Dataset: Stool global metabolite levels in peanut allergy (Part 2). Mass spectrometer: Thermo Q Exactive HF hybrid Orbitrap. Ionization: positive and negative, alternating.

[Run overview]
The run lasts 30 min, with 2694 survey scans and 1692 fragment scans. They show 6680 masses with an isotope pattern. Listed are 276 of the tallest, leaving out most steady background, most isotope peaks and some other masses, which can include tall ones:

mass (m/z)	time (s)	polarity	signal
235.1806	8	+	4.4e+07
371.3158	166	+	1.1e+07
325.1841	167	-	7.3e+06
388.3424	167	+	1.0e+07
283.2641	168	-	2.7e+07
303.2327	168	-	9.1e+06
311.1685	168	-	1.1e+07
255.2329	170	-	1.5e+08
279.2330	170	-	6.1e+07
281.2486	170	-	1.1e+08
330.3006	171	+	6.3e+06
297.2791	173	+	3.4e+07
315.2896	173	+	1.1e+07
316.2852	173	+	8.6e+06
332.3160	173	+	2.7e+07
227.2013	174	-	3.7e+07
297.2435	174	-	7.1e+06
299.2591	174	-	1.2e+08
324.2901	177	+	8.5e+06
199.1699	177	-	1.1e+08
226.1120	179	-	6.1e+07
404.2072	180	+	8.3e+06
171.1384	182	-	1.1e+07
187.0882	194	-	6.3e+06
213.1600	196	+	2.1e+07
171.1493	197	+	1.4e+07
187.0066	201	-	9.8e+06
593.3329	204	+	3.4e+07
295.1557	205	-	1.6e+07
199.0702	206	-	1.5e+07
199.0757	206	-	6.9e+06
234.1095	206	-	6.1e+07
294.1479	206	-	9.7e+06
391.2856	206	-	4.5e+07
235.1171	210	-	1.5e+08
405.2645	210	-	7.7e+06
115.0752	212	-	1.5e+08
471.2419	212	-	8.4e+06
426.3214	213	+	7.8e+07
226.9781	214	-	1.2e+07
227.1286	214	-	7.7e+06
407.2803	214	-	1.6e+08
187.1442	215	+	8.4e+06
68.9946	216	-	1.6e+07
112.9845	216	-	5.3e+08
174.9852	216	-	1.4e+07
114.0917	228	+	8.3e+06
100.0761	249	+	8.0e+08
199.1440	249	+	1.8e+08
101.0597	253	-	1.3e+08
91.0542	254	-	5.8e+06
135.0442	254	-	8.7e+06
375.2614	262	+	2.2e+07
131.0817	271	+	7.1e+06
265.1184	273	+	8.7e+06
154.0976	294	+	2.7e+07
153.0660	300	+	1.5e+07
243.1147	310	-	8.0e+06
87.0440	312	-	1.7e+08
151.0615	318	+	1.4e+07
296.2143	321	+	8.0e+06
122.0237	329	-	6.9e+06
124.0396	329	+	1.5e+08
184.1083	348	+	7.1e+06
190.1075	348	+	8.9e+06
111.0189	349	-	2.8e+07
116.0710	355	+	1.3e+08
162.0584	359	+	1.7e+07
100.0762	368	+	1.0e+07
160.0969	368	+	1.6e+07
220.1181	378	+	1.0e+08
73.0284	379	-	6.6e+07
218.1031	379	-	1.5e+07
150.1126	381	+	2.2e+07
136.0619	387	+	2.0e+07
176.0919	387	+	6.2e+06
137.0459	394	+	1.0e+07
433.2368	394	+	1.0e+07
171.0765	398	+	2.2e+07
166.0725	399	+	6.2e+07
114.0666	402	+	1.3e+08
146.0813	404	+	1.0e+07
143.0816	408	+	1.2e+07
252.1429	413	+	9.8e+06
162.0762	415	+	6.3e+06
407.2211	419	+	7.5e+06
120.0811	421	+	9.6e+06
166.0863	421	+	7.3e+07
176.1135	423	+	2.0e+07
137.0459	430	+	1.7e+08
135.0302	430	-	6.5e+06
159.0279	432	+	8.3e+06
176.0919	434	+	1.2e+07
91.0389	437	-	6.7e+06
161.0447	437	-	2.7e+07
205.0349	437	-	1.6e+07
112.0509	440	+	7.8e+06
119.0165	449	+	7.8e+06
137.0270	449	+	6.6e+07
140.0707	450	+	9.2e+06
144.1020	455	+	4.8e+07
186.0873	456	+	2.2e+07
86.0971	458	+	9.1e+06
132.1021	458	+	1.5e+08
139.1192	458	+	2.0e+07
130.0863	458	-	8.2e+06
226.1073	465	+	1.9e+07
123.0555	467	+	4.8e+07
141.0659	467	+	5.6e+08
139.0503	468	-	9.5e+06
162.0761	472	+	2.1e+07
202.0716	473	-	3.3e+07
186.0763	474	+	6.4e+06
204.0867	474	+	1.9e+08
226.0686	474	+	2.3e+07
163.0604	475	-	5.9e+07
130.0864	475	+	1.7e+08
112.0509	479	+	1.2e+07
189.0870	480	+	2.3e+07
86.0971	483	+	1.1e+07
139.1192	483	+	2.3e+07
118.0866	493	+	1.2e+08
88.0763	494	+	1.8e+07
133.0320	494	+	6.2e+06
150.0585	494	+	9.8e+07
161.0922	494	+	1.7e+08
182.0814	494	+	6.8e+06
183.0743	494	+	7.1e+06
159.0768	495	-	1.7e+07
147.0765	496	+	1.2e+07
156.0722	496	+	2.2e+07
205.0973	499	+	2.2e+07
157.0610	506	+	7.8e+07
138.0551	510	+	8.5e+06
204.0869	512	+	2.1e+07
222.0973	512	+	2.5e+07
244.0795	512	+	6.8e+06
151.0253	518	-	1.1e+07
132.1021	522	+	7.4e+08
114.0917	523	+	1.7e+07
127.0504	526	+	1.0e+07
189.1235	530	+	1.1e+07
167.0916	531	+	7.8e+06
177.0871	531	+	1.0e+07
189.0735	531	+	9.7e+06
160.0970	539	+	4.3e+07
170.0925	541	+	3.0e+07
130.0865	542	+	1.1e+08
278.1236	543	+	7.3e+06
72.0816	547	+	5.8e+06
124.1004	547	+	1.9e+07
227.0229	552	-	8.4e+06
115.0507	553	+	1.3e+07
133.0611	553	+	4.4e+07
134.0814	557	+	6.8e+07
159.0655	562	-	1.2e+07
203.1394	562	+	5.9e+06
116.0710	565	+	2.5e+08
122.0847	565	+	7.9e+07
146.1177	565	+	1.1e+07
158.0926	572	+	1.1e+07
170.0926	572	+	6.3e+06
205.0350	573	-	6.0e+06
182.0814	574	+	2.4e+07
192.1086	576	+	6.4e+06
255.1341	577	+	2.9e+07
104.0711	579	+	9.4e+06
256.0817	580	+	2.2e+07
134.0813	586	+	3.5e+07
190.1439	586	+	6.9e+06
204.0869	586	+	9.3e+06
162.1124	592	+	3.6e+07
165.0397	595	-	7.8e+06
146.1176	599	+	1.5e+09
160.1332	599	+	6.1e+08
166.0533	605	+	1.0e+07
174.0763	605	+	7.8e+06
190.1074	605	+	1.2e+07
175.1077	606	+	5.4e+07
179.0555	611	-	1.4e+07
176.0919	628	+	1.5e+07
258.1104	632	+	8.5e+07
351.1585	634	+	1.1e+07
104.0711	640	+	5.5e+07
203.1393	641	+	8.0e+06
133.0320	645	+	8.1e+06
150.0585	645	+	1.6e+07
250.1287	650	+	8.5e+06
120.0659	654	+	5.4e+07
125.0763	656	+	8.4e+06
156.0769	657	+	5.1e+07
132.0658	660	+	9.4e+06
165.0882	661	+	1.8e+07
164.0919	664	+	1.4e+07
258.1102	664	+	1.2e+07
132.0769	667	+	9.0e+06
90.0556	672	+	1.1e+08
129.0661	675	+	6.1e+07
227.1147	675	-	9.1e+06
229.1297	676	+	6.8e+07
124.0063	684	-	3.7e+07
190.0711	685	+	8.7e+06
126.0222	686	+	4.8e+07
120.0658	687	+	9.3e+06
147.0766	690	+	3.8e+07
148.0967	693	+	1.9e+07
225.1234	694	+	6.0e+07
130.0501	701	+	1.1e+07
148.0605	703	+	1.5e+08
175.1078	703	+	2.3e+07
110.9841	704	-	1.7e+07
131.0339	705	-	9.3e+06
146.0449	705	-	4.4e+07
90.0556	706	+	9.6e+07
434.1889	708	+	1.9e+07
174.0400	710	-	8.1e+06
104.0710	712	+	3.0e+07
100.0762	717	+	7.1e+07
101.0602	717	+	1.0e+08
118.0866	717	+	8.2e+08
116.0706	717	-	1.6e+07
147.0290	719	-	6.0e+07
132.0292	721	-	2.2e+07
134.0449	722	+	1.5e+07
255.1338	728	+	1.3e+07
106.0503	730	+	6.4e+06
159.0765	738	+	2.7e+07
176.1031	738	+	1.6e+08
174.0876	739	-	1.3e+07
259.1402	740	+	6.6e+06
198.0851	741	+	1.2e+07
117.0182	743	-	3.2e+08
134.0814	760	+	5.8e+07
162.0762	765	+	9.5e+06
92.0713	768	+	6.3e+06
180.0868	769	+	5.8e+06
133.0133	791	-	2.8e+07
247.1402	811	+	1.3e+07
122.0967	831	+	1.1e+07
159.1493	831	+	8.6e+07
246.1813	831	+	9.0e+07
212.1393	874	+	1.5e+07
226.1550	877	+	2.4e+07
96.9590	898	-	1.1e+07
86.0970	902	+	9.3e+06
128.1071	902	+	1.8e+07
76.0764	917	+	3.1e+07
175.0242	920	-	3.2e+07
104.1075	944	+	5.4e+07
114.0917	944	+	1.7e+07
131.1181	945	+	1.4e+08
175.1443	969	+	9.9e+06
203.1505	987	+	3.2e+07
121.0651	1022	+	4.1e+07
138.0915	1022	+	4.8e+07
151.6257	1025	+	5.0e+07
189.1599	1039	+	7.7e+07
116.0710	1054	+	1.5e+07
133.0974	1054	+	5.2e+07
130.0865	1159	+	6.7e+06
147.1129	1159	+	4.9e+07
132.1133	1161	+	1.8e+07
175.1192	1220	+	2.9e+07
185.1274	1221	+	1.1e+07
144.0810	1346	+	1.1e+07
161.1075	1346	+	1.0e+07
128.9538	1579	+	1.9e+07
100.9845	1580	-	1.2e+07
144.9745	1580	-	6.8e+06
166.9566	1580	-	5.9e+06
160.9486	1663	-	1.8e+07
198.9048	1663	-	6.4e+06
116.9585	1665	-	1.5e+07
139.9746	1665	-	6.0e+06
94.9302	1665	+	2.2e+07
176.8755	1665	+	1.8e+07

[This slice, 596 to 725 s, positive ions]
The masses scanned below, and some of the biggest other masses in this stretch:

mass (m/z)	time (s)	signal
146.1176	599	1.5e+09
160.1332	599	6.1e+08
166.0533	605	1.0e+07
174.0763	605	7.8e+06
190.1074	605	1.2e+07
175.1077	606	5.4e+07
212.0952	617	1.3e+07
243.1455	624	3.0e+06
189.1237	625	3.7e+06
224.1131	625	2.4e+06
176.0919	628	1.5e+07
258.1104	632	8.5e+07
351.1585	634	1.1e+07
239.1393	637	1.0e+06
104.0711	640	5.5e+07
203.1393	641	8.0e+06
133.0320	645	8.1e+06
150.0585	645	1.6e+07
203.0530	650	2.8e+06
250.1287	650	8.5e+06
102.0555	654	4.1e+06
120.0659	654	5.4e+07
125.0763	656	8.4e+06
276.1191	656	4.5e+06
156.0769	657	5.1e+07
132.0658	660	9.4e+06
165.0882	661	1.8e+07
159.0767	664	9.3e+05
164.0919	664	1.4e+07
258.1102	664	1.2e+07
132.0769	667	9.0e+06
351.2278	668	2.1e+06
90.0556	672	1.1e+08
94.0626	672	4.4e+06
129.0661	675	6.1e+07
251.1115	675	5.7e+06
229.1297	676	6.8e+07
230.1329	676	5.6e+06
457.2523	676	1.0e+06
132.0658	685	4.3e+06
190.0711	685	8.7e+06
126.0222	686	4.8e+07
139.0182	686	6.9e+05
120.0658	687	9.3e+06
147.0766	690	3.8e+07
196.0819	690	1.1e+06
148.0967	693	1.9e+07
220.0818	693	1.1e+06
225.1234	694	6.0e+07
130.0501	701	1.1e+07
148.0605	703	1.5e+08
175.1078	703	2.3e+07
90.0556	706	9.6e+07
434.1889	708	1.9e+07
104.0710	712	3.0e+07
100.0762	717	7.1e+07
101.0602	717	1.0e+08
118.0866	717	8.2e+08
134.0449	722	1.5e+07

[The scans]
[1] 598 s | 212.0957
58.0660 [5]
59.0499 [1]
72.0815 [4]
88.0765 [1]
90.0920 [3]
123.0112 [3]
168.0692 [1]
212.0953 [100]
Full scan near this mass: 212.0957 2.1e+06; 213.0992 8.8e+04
Composition C7H18NO4S+; not identified further. Confidence 1.00.
Fragment ions: 58.0660 C3H8N+; 59.0499 C3H7O+; 72.0815 C4H10N+; 88.0765 C4H10NO+; 90.0920 C4H12NO+; 123.0112 C3H7O3S+; 168.0692 C5H14NO3S+; 212.0953 C7H18NO4S+ precursor

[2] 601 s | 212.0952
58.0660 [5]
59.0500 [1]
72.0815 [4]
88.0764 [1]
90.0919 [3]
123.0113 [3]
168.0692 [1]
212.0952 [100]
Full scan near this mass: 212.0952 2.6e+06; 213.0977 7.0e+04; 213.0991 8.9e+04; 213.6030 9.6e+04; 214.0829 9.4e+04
Composition C7H18NO4S+; not identified further. Confidence 1.00.
Fragment ions: 58.0660 C3H8N+; 59.0500 C3H7O+; 72.0815 C4H10N+; 88.0764 C4H10NO+; 90.0919 C4H12NO+; 123.0113 C3H7O3S+; 168.0692 C5H14NO3S+; 212.0952 C7H18NO4S+ precursor

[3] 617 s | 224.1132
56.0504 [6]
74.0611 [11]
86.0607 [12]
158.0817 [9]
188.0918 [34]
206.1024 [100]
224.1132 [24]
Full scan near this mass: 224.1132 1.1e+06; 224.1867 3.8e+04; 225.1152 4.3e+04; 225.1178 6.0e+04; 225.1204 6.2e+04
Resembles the [M+H]+ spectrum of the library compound (O=CC(NCC(O)CO)C(O)C(O)C(O)CO, m/z 254.1234); the precursor differs by -CH2O. So [M+H]+ of C8H17NO6. The formula is firmer than the structure.
Fragment ions: 56.0504 C3H6N+; 74.0611 C3H8NO+; 86.0607 C4H8NO+; 158.0817 C7H12NO3+; 188.0918 C8H14NO4+; 206.1024 C8H16NO5+; 224.1132 C8H18NO6+ precursor

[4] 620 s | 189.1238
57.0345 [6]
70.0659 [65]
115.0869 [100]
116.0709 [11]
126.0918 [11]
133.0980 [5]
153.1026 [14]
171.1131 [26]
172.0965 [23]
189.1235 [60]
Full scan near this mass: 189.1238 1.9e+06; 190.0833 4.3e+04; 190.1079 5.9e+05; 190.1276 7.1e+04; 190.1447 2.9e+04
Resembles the [M+H]+ spectrum of 3-hydroxybutyroyl ornithine (CC(O)CC(=O)NC(CCCN)C(=O)O, m/z 219.1339); the precursor differs by -CH2O. Likely C8H16N2O3, observed as [M+H]+. The formula is firmer than the structure.
Fragment ions: 57.0345 C3H5O+; 70.0659 C4H8N+; 115.0869 C5H11N2O+; 116.0709 C5H10NO2+; 126.0918 C7H12NO+; 133.0980 C5H13N2O2+; 153.1026 C8H13N2O+; 171.1131 C8H15N2O2+; 172.0965 C8H14NO3+; 189.1235 C8H17N2O3+ precursor

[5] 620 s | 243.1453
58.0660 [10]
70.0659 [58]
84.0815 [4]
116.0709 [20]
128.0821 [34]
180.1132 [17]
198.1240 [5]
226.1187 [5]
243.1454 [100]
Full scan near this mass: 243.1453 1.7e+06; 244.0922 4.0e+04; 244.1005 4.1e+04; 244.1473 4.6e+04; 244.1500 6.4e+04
Likely formula C10H18N4O3 ([M+H]+, ion C10H19N4O3+). Confidence 0.95. Class: Carboxylic acids and derivatives.
Fragment ions: 58.0660 C3H8N+; 70.0659 C4H8N+; 84.0815 C5H10N+; 116.0709 C5H10NO2+; 128.0821 C5H10N3O+; 180.1132 C9H14N3O+; 198.1240 C9H16N3O2+; 226.1187 C10H16N3O3+; 243.1454 C10H19N4O3+ precursor

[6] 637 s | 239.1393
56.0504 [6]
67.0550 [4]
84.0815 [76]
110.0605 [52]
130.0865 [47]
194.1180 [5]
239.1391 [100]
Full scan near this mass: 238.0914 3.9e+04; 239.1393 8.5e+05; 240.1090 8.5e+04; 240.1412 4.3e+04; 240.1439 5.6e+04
Likely formula C12H18N2O3 ([M+H]+, ion C12H19N2O3+). Confidence 0.95.
Possible structures for C12H18N2O3 [M+H]+ (probability): 8% 2-amino-6-(2-methyl-4-oxopyridin-1-yl)hexanoic acid, Cc1cc(=O)ccn1CCCCC(N)C(=O)O; 3% NC(CCCCNc1ccc(O)cc1)C(=O)O (in silico); 89% something else
Fragment ions: 56.0504 C3H6N+; 67.0550 C5H7+; 84.0815 C5H10N+; 110.0605 C6H8NO+; 130.0865 C6H12NO2+; 194.1180 C11H16NO2+; 239.1391 C12H19N2O3+ precursor

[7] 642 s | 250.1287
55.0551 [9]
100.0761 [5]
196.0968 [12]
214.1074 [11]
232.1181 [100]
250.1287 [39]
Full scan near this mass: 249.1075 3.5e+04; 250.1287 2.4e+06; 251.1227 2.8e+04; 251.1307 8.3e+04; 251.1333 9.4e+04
Likely formula C10H19NO6 ([M+H]+, ion C10H20NO6+). Confidence 0.98.
Possible structures for C10H19NO6 [M+H]+ (probability): 22% O=C(O)CCCCNCC1(O)OCC(O)C1O; 7% O=C(O)CCCCNCC(=O)C(O)C(O)CO (in silico); 71% something else
Fragment ions: 55.0551 C4H7+; 100.0761 C5H10NO+; 196.0968 C10H14NO3+; 214.1074 C10H16NO4+; 232.1181 C10H18NO5+; 250.1287 C10H20NO6+ precursor

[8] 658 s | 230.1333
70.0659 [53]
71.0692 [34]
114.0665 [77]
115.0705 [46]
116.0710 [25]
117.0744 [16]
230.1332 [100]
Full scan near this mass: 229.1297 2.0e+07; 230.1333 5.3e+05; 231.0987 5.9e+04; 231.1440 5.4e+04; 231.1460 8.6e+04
[M+H]+ of C9H16N4O3, probably CC1NC(=NCCCC(N)C(=O)O)N=C1O. Confidence 0.82. Class: Carboxylic acids and derivatives. What was isolated is the M+1 isotope of that ion.

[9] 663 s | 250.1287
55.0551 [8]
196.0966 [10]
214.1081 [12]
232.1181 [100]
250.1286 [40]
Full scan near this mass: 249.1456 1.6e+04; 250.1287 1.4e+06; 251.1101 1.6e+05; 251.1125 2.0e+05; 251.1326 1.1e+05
Likely formula C10H19NO6 ([M+H]+, ion C10H20NO6+). Confidence 0.98.
Possible structures for C10H19NO6 [M+H]+ (probability): 22% O=C(O)CCCCNCC1(O)OCC(O)C1O; 7% O=C(O)CCCCNCC(=O)C(O)C(O)CO (in silico); 71% something else
Fragment ions: 55.0551 C4H7+; 196.0966 C10H14NO3+; 214.1081 C10H16NO4+; 232.1181 C10H18NO5+; 250.1286 C10H20NO6+ precursor

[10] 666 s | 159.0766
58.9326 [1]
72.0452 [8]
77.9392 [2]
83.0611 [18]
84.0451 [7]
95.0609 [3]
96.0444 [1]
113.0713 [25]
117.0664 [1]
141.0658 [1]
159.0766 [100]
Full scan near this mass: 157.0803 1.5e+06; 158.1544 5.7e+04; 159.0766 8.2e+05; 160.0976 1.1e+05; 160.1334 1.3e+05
C6H10N2O3, seen as [M+H]+. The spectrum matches 5-hydroxyectoine, CC1=NC(C(=O)O)C(O)CN1 (MSI level 2).
Fragment ions: 72.0452 C3H6NO+; 83.0611 C4H7N2+; 84.0451 C4H6NO+; 95.0609 C5H7N2+; 96.0444 C5H6NO+; 113.0713 C5H9N2O+; 117.0664 C4H9N2O2+; 141.0658 C6H9N2O2+; 159.0766 C6H11N2O3+ precursor

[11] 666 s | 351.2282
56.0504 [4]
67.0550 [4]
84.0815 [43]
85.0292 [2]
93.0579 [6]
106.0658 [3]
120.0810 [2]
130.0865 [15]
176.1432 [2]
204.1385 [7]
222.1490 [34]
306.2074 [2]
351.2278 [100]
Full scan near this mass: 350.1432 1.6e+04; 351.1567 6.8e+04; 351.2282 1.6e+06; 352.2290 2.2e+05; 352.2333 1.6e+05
Ion C19H31N2O4+; neutral C19H30N2O4, RDBE 6; structure open.
Fragment ions: 56.0504 C3H6N+; 67.0550 C5H7+; 84.0815 C5H10N+; 85.0292 C4H5O2+; 93.0579 C6H7N+•; 106.0658 C7H8N+; 120.0810 C8H10N+; 130.0865 C6H12NO2+; 176.1432 C12H18N+; 204.1385 C13H18NO+; 222.1490 C13H20NO2+; 306.2074 C18H28NO3+; 351.2278 C19H31N2O4+ precursor

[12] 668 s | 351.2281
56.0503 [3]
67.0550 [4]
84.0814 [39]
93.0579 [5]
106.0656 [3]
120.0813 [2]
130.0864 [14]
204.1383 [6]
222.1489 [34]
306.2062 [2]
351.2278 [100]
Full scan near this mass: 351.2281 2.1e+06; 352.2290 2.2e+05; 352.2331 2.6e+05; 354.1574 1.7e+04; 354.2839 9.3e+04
Formula C19H30N2O4 ([M+H]+), rings plus double bonds: 6. No structure assigned.
Fragment ions: 56.0503 C3H6N+; 67.0550 C5H7+; 84.0814 C5H10N+; 93.0579 C6H7N+•; 106.0656 C7H8N+; 120.0813 C8H10N+; 130.0864 C6H12NO2+; 204.1383 C13H18NO+; 222.1489 C13H20NO2+; 306.2062 C18H28NO3+; 351.2278 C19H31N2O4+ precursor

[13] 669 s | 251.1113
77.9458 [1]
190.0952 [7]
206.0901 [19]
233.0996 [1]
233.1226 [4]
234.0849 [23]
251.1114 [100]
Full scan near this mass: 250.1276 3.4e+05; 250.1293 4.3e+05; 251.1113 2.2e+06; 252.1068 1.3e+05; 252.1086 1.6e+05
Composition C9H16N4NaO3+; not identified further. Confidence 0.92. Class: Carboxylic acids and derivatives.
Fragment ions: 190.0952 C8H13N3NaO+; 206.0901 C8H13N3NaO2+; 234.0849 C9H13N3NaO3+; 251.1114 C9H16N4NaO3+ precursor

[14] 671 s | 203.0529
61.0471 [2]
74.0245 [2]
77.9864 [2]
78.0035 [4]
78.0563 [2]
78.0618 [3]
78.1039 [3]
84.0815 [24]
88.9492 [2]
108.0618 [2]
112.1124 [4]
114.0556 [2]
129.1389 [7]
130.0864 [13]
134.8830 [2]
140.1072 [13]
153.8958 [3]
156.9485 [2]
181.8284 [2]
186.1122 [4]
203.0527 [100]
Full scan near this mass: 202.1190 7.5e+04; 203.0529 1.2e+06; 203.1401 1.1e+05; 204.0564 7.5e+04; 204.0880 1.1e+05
By mass alone: 74.0245 C2H4NO2+. Formula: undetermined. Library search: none.

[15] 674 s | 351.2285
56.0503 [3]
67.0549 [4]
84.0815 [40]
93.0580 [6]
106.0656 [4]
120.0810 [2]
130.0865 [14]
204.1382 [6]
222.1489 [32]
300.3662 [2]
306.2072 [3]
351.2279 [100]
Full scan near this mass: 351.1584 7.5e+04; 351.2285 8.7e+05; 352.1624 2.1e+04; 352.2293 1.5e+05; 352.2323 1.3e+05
Best formula C19H30N2O4 as [M+H]+; not identified further.
Fragment ions: 56.0503 C3H6N+; 67.0549 C5H7+; 84.0815 C5H10N+; 93.0580 C6H7N+•; 106.0656 C7H8N+; 120.0810 C8H10N+; 130.0865 C6H12NO2+; 204.1382 C13H18NO+; 222.1489 C13H20NO2+; 306.2072 C18H28NO3+; 351.2279 C19H31N2O4+ precursor

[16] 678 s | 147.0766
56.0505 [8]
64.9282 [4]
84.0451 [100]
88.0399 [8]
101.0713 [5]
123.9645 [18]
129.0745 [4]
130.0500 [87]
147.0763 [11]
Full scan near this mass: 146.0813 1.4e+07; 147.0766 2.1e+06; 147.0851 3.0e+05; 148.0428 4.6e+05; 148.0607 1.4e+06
[M+H]+ of C5H10N2O3: Glutamine, NC(=O)CCC(N)C(=O)O. Confidence 0.90. Class: Carboxylic acids and derivatives.
Possible structures for C5H10N2O3 [M+H]+ (probability): 90% Glutamine, NC(=O)CCC(N)C(=O)O; 10% something else
Fragment ions: 56.0505 C3H6N+; 84.0451 C4H6NO+; 88.0399 C3H6NO2+; 101.0713 C4H9N2O+; 130.0500 C5H8NO3+; 147.0763 C5H11N2O3+ precursor

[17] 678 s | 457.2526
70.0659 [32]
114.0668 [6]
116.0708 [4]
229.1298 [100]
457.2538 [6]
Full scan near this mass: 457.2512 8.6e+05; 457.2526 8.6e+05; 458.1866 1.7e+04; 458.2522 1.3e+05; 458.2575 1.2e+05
Appears at about the same time as scan 13, and the two masses fit one molecule, C9H16N4O3, as [M+Na]+ there and [2M+H]+ here. [2M+H]+ of C9H16N4O3, probably CC1NC(=NCCCC(N)C(=O)O)N=C1O. This ion alone may not settle the call. Confidence 0.83.
Fragment ions: 70.0659 C4H8N+; 114.0668 C4H8N3O+ (piece *N=C1N=C(O)C(C)N1); 116.0708 C5H10NO2+ (piece *CCCC(N)C(=O)O); 229.1298 C9H17N4O3+; 457.2538 C18H33N8O6+ precursor

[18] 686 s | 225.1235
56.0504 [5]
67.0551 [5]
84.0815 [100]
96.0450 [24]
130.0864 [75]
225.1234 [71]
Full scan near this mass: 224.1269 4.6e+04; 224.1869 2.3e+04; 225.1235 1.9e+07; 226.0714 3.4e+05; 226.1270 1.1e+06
Composition C11H17N2O3+; not identified further. Confidence 1.00.
Fragment ions: 56.0504 C3H6N+; 67.0551 C5H7+; 84.0815 C5H10N+; 96.0450 C5H6NO+; 130.0864 C6H12NO2+; 225.1234 C11H17N2O3+ precursor

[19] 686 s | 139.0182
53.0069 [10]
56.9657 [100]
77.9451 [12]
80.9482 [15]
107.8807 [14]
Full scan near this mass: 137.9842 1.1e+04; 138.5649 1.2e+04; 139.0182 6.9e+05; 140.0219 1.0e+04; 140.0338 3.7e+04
Likely inorganic or metal-containing ion. Confidence 0.65.

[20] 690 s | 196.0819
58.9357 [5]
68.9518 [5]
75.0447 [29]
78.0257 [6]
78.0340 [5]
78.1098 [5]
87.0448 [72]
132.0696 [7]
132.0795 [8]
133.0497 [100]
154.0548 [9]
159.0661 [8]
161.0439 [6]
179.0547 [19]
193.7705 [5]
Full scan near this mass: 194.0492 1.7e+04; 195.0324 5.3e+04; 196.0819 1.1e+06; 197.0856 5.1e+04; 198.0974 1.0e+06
Composition C6H14NO6+; not identified further. Confidence 0.96.
Fragment ions: 75.0447 C3H7O2+; 78.0340 C5H4N+; 87.0448 C4H7O2+; 133.0497 C5H9O4+; 161.0439 C6H9O5+; 179.0547 C6H11O6+

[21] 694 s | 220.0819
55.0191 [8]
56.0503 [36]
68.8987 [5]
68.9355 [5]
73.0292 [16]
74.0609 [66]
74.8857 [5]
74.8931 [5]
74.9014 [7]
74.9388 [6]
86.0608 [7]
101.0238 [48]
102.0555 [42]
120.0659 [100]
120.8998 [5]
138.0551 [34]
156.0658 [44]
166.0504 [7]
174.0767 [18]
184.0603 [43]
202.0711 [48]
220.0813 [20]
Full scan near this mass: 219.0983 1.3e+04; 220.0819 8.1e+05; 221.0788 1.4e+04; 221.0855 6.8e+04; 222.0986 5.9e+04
Likely formula C8H13NO6 ([M+H]+, ion C8H14NO6+). Confidence 1.00.
Possible structures for C8H13NO6 [M+H]+ (probability): 14% 2-(3-carboxypropanoylamino)-3-hydroxybutanoic acid, CC(O)C(NC(=O)CCC(=O)O)C(=O)O (in silico); 4% 2-(3-carboxypropanoylamino)-4-hydroxybutanoic acid, O=C(O)CCC(=O)NC(CCO)C(=O)O (in silico); 3% O-succinyl-homoserine, NC(CCOC(=O)CCC(=O)O)C(=O)O; 79% something else
Fragment ions: 56.0503 C3H6N+; 73.0292 C3H5O2+; 74.0609 C3H8NO+; 86.0608 C4H8NO+; 101.0238 C4H5O3+; 102.0555 C4H8NO2+; 120.0659 C4H10NO3+; 138.0551 C7H8NO2+; 156.0658 C7H10NO3+; 166.0504 C8H8NO3+; 174.0767 C7H12NO4+; 184.0603 C8H10NO4+; 202.0711 C8H12NO5+; 220.0813 C8H14NO6+ precursor

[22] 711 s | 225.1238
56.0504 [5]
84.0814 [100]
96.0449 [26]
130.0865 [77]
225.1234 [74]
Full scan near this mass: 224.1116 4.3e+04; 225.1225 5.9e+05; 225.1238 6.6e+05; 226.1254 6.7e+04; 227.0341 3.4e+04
Composition C11H17N2O3+; not identified further. Confidence 1.00. Class: Carboxylic acids and derivatives.
Fragment ions: 56.0504 C3H6N+; 84.0814 C5H10N+; 96.0449 C5H6NO+; 130.0865 C6H12NO2+; 225.1234 C11H17N2O3+ precursor

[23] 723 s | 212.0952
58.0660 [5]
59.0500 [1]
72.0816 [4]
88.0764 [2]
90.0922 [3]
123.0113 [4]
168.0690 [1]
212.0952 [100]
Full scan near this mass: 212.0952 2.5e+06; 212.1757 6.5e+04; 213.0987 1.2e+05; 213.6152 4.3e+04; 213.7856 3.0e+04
Composition C7H18NO4S+; not identified further. Confidence 1.00.
Fragment ions: 58.0660 C3H8N+; 59.0500 C3H7O+; 72.0816 C4H10N+; 88.0764 C4H10NO+; 90.0922 C4H12NO+; 123.0113 C3H7O3S+; 168.0690 C5H14NO3S+; 212.0952 C7H18NO4S+ precursor

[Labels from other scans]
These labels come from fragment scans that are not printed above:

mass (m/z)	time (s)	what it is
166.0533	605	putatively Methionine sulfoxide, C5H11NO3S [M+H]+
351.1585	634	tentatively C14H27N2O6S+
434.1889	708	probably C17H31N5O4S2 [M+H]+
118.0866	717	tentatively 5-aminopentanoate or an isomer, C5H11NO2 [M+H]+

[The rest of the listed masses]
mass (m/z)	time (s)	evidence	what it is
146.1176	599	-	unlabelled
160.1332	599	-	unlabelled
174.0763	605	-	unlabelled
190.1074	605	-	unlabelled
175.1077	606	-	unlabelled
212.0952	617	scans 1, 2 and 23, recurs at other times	C7H18NO4S+ (perhaps background, or a peak's tail)
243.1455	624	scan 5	probably C10H18N4O3 [M+H]+
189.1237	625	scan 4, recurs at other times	probably C8H16N2O3 [M+H]+ (perhaps background, or a peak's tail)
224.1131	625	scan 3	probably C8H17NO6 [M+H]+
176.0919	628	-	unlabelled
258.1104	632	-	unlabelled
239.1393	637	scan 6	probably C12H18N2O3 [M+H]+
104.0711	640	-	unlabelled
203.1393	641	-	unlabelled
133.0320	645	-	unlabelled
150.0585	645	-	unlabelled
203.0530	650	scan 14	unlabelled
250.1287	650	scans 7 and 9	probably C10H19NO6 [M+H]+
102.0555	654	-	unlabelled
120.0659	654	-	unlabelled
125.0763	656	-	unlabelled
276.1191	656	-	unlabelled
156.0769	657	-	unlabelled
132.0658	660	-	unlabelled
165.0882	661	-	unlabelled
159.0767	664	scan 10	putatively 5-hydroxyectoine, C6H10N2O3 [M+H]+
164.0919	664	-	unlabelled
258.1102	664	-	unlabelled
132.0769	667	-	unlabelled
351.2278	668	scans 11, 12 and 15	probably C19H30N2O4 [M+H]+
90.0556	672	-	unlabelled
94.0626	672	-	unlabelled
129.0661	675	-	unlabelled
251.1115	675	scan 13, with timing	probably [M+Na]+ of the molecule that gives 457.2523 (likely CC1NC(=NCCCC(N)C(=O)O)N=C1O)
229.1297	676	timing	probably [M+H]+ of the molecule that gives 457.2523 (likely CC1NC(=NCCCC(N)C(=O)O)N=C1O)
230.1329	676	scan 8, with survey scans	probably an isotope peak of 229.1297
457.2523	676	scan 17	likely CC1NC(=NCCCC(N)C(=O)O)N=C1O, C9H16N4O3 [2M+H]+
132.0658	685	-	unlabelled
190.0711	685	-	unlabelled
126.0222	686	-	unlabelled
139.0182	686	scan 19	probably an inorganic or metal-containing ion
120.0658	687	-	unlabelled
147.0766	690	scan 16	Glutamine, C5H10N2O3 [M+H]+
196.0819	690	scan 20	C6H14NO6+
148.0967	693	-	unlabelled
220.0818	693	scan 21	probably C8H13NO6 [M+H]+
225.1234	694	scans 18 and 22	C11H17N2O3+
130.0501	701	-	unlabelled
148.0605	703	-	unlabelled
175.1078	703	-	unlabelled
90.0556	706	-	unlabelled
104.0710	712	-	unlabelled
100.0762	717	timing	probably [M+H-H2O]+ of the molecule that gives 118.0866 (tentatively 5-aminopentanoate or an isomer)
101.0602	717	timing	probably [M+H-NH3]+ of the molecule that gives 118.0866 (tentatively 5-aminopentanoate or an isomer)
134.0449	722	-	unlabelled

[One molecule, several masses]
- At 676 s, 3 masses probably come from one molecule, likely CC1NC(=NCCCC(N)C(=O)O)N=C1O (C9H16N4O3): 457.2523 [2M+H]+, 229.1297 [M+H]+ and 251.1115 [M+Na]+.
- At 717 s, 3 masses probably come from one molecule, tentatively 5-aminopentanoate or an isomer (C5H11NO2): 118.0866 [M+H]+, 100.0762 [M+H-H2O]+ and 101.0602 [M+H-NH3]+.